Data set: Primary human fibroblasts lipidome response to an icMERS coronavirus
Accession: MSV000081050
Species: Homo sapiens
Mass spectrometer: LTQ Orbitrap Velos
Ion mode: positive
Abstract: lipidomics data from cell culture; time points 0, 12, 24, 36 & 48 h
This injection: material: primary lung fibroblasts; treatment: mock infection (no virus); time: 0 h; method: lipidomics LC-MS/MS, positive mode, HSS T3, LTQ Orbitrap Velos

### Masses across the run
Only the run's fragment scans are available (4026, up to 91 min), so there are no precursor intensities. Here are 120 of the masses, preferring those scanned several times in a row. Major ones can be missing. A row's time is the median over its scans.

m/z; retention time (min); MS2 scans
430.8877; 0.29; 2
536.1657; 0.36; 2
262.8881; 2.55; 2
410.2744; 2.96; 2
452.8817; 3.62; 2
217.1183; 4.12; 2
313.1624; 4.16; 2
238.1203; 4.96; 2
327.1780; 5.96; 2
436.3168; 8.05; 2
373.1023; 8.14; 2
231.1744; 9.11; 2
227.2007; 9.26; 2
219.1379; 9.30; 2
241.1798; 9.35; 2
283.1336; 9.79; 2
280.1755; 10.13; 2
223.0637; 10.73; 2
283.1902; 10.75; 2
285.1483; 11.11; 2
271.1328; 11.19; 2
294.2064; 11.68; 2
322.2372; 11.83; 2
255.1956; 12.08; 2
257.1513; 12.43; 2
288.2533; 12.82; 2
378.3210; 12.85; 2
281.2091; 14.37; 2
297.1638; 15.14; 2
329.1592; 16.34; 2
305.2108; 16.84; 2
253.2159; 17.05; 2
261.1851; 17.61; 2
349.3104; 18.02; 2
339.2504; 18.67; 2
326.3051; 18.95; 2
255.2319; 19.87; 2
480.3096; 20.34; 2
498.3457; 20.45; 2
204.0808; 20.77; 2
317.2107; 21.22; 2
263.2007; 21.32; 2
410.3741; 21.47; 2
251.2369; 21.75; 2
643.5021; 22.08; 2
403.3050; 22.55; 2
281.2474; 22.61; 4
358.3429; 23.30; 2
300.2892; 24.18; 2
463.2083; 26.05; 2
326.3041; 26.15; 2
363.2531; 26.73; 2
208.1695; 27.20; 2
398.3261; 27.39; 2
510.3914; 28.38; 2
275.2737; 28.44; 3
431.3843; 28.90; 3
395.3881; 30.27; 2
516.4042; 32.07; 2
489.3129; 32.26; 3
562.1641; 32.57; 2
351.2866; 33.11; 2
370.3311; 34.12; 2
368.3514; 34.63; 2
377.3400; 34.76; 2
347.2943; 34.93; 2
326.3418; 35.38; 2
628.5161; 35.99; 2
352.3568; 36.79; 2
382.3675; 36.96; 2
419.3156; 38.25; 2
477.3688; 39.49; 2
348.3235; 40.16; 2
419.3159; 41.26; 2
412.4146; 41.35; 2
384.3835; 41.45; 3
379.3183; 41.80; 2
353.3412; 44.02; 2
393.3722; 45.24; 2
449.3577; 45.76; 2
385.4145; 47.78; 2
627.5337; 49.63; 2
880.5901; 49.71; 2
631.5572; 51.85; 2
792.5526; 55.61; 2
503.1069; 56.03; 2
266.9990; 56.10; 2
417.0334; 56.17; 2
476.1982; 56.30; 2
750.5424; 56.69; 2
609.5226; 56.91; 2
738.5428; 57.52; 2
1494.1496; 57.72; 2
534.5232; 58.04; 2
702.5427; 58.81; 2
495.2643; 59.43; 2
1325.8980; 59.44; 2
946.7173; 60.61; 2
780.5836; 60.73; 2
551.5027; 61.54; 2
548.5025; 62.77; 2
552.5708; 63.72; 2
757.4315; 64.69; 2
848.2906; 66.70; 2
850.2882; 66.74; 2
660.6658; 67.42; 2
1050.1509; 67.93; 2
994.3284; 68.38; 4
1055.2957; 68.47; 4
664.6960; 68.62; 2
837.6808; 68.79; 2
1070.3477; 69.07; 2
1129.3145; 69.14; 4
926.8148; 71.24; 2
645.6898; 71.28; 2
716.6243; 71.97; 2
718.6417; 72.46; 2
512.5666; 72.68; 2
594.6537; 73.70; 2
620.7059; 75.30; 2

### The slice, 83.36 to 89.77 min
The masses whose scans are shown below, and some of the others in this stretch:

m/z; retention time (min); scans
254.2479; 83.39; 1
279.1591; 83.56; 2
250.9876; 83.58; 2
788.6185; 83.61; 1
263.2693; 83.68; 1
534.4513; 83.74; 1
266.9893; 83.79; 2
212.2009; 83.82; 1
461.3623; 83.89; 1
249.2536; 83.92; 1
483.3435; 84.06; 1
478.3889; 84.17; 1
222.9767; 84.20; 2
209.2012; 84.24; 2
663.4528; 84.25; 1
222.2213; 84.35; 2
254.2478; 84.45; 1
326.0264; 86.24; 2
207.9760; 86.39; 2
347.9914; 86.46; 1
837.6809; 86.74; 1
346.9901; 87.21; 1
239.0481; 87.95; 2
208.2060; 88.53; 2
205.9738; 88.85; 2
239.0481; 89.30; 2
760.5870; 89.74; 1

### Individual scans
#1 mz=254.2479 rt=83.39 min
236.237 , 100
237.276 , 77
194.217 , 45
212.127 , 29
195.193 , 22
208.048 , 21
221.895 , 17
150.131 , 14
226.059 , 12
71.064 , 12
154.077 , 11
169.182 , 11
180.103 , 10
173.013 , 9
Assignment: Tentative composition C16H32NO+. Much of the strong signal is not assigned to this ion.

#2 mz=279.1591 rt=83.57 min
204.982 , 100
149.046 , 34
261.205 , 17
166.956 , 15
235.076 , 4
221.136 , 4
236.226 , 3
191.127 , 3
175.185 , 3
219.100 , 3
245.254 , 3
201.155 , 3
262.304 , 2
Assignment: The ion is C16H23O4+. This scan alone may not settle the call. Much of the strong signal is not assigned to this ion.

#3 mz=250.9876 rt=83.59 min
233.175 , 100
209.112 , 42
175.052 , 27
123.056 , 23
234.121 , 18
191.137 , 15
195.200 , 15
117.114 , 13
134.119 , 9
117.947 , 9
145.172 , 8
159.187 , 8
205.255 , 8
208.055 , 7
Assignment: Likely inorganic or metal-containing ion. This scan alone may not settle the call. Confidence 0.78.

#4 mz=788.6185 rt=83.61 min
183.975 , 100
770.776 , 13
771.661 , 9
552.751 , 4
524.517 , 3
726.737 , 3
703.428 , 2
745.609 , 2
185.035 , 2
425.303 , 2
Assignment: Tentative composition C44H87NO8P+. This scan alone may not settle the call. Much of the strong signal is not assigned to this ion.

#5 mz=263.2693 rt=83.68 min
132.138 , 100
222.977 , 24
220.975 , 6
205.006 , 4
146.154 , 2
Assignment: Tentative composition C14H35N2O2+. Confidence 0.81.
Fragment ions:
m/z 132.138 C7H18NO+

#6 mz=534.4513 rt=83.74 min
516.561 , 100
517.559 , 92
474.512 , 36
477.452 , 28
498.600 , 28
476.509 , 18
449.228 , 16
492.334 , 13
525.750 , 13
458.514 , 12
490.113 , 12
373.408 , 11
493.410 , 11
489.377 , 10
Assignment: Tentative composition C33H60NO4+.

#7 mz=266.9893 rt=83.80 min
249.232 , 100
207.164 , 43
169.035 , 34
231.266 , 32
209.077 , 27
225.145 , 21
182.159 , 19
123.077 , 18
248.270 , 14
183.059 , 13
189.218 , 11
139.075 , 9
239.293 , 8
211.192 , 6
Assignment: Likely inorganic or metal-containing ion. This scan alone may not settle the call. Confidence 0.78.

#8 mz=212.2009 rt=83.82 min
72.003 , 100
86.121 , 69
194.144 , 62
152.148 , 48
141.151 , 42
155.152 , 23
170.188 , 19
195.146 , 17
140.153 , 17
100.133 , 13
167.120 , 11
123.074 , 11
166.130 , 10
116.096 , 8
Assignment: Tentative composition C13H26NO+. Much of the strong signal is not assigned to this ion.

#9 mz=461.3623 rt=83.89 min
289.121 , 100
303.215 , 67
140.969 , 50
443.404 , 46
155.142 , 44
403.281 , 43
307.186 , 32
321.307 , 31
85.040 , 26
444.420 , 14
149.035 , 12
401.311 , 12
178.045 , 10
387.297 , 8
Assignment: Tentative composition C29H49O4+. Much of the strong signal is not assigned to this ion.

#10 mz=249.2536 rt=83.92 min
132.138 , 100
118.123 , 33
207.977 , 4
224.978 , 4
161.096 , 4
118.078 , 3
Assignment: By mass alone: 132.138 C7H18NO+, 118.123 C6H16NO+. No confident formula. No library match.

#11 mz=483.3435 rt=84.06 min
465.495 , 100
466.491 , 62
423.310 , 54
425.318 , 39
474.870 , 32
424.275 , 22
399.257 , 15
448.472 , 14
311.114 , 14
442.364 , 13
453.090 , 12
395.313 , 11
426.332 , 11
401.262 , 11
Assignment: Tentative composition C29H48NaO4+. Another ion of the same compound would help confirm this.

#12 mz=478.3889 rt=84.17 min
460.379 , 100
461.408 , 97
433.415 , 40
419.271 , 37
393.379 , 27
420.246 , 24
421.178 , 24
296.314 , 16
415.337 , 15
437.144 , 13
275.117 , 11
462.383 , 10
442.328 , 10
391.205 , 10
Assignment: The ion is C29H52NO4+. Much of the strong signal is not assigned to this ion.

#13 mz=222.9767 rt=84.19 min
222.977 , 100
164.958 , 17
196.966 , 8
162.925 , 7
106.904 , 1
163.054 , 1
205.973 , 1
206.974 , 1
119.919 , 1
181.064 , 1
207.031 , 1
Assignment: Likely inorganic or metal-containing ion. Confidence 0.80.

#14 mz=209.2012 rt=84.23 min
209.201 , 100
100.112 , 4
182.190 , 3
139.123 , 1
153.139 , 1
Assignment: Ion C13H25N2+, likely [M+H]+ of C13H24N2; structure open. Confidence 0.82.
Fragment ions:
m/z 100.112 C6H14N+
m/z 139.123 C8H15N2+ (loss of C5H10)
m/z 153.139 C9H17N2+ (loss of C4H8)
m/z 182.190 C12H24N+ (loss of HCN)
m/z 209.201 C13H25N2+ precursor

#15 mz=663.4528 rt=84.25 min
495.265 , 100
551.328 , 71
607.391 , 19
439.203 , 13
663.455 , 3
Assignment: Likely Tris(2,4-di-tert-butylphenyl)phosphate, CC(C)(C)c1ccc(OP(=O)(Oc2ccc(C(C)(C)C)cc2C(C)(C)C)Oc2ccc(C(C)(C)C)cc2C(C)(C)C)c(C(C)(C)C)c1 (C42H63O4P, [M+H]+). Confidence 0.80.
Fragment ions:
m/z 439.203 C26H32O4P+
m/z 495.265 C30H40O4P+
m/z 551.328 C34H48O4P+
m/z 607.391 C38H56O4P+ (loss of C4H8)
m/z 663.455 C42H64O4P+ precursor
Chance of each structure for C42H63O4P [M+H]+:
Tris(2,4-di-tert-butylphenyl)phosphate, CC(C)(C)c1ccc(OP(=O)(Oc2ccc(C(C)(C)C)cc2C(C)(C)C)Oc2ccc(C(C)(C)C)cc2C(C)(C)C)c(C(C)(C)C)c1: 0.80
tris(3,5-ditert-butylphenyl) phosphate, CC(C)(C)c1cc(OP(=O)(Oc2cc(C(C)(C)C)cc(C(C)(C)C)c2)Oc2cc(C(C)(C)C)cc(C(C)(C)C)c2)cc(C(C)(C)C)c1: 0.04
something else: 0.16

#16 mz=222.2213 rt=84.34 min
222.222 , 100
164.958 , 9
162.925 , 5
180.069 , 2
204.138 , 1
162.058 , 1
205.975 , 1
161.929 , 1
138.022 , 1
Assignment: Tentative composition C15H28N+. This scan alone may not settle the call.

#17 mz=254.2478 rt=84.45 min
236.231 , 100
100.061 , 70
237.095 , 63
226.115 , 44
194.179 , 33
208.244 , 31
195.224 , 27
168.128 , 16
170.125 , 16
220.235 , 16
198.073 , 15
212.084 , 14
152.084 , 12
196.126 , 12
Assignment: Tentative composition C16H32NO+. This scan alone may not settle the call. Much of the strong signal is not assigned to this ion.

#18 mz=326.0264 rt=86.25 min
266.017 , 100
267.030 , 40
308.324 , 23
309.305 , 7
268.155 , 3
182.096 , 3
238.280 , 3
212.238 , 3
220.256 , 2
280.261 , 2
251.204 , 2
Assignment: Formula candidates: C12H12N3O4S2+, score 0.29. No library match.

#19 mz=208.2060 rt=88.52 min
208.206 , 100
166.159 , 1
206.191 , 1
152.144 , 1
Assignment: The ion is C14H26N+. Confidence 1.00.
Fragment ions:
m/z 152.144 C10H18N+ (loss of C4H8)
m/z 166.159 C11H20N+ (loss of C3H6)
m/z 208.206 C14H26N+ precursor

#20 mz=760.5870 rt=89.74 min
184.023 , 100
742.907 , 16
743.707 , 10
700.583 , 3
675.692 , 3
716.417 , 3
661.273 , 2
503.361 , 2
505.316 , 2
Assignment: Tentative composition C42H83NO8P+. This scan alone may not settle the call.

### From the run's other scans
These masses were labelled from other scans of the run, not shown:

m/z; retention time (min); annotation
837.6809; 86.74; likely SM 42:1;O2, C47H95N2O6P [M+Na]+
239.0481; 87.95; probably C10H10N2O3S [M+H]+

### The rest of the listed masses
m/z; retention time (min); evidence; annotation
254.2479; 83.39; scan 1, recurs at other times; tentatively C16H32NO+ (the spectrum may be mixed) (perhaps background, or a peak's tail)
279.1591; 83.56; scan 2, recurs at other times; probably C16H23O4+ (the spectrum may be mixed) (perhaps background, or a peak's tail)
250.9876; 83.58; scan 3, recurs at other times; probably an inorganic or metal-containing ion (perhaps background, or a peak's tail)
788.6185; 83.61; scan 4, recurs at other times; tentatively C44H87NO8P+ (the spectrum may be mixed) (perhaps background, or a peak's tail)
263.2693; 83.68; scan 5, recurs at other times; tentatively C14H35N2O2+ (perhaps background, or a peak's tail)
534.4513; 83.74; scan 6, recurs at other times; tentatively C33H60NO4+ (perhaps background, or a peak's tail)
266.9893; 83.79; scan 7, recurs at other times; probably an inorganic or metal-containing ion (perhaps background, or a peak's tail)
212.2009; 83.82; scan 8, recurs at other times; tentatively C13H26NO+ (the spectrum may be mixed) (perhaps background, or a peak's tail)
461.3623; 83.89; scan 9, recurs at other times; tentatively C29H49O4+ (the spectrum may be mixed) (perhaps background, or a peak's tail)
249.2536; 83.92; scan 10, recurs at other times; unlabelled (perhaps background, or a peak's tail)
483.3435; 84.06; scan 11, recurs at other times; tentatively C29H48NaO4+ (perhaps background, or a peak's tail)
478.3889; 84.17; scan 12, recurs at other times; probably C29H52NO4+ (the spectrum may be mixed) (perhaps background, or a peak's tail)
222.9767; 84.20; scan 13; probably an inorganic or metal-containing ion
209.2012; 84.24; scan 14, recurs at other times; probably C13H24N2 [M+H]+ (perhaps background, or a peak's tail)
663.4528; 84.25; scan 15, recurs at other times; likely Tris(2,4-di-tert-butylphenyl)phosphate, C42H63O4P [M+H]+, usually a lab contaminant (perhaps background, or a peak's tail)
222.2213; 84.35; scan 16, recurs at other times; tentatively C15H28N+ (perhaps background, or a peak's tail)
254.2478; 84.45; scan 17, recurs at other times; tentatively C16H32NO+ (the spectrum may be mixed) (perhaps background, or a peak's tail)
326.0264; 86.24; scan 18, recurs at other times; unlabelled (perhaps background, or a peak's tail)
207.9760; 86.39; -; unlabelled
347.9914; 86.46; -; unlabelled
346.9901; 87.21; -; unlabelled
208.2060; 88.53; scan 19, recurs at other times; C14H26N+ (perhaps background, or a peak's tail)
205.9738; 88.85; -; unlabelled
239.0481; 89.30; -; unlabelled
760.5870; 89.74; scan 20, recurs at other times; tentatively C42H83NO8P+ (perhaps background, or a peak's tail)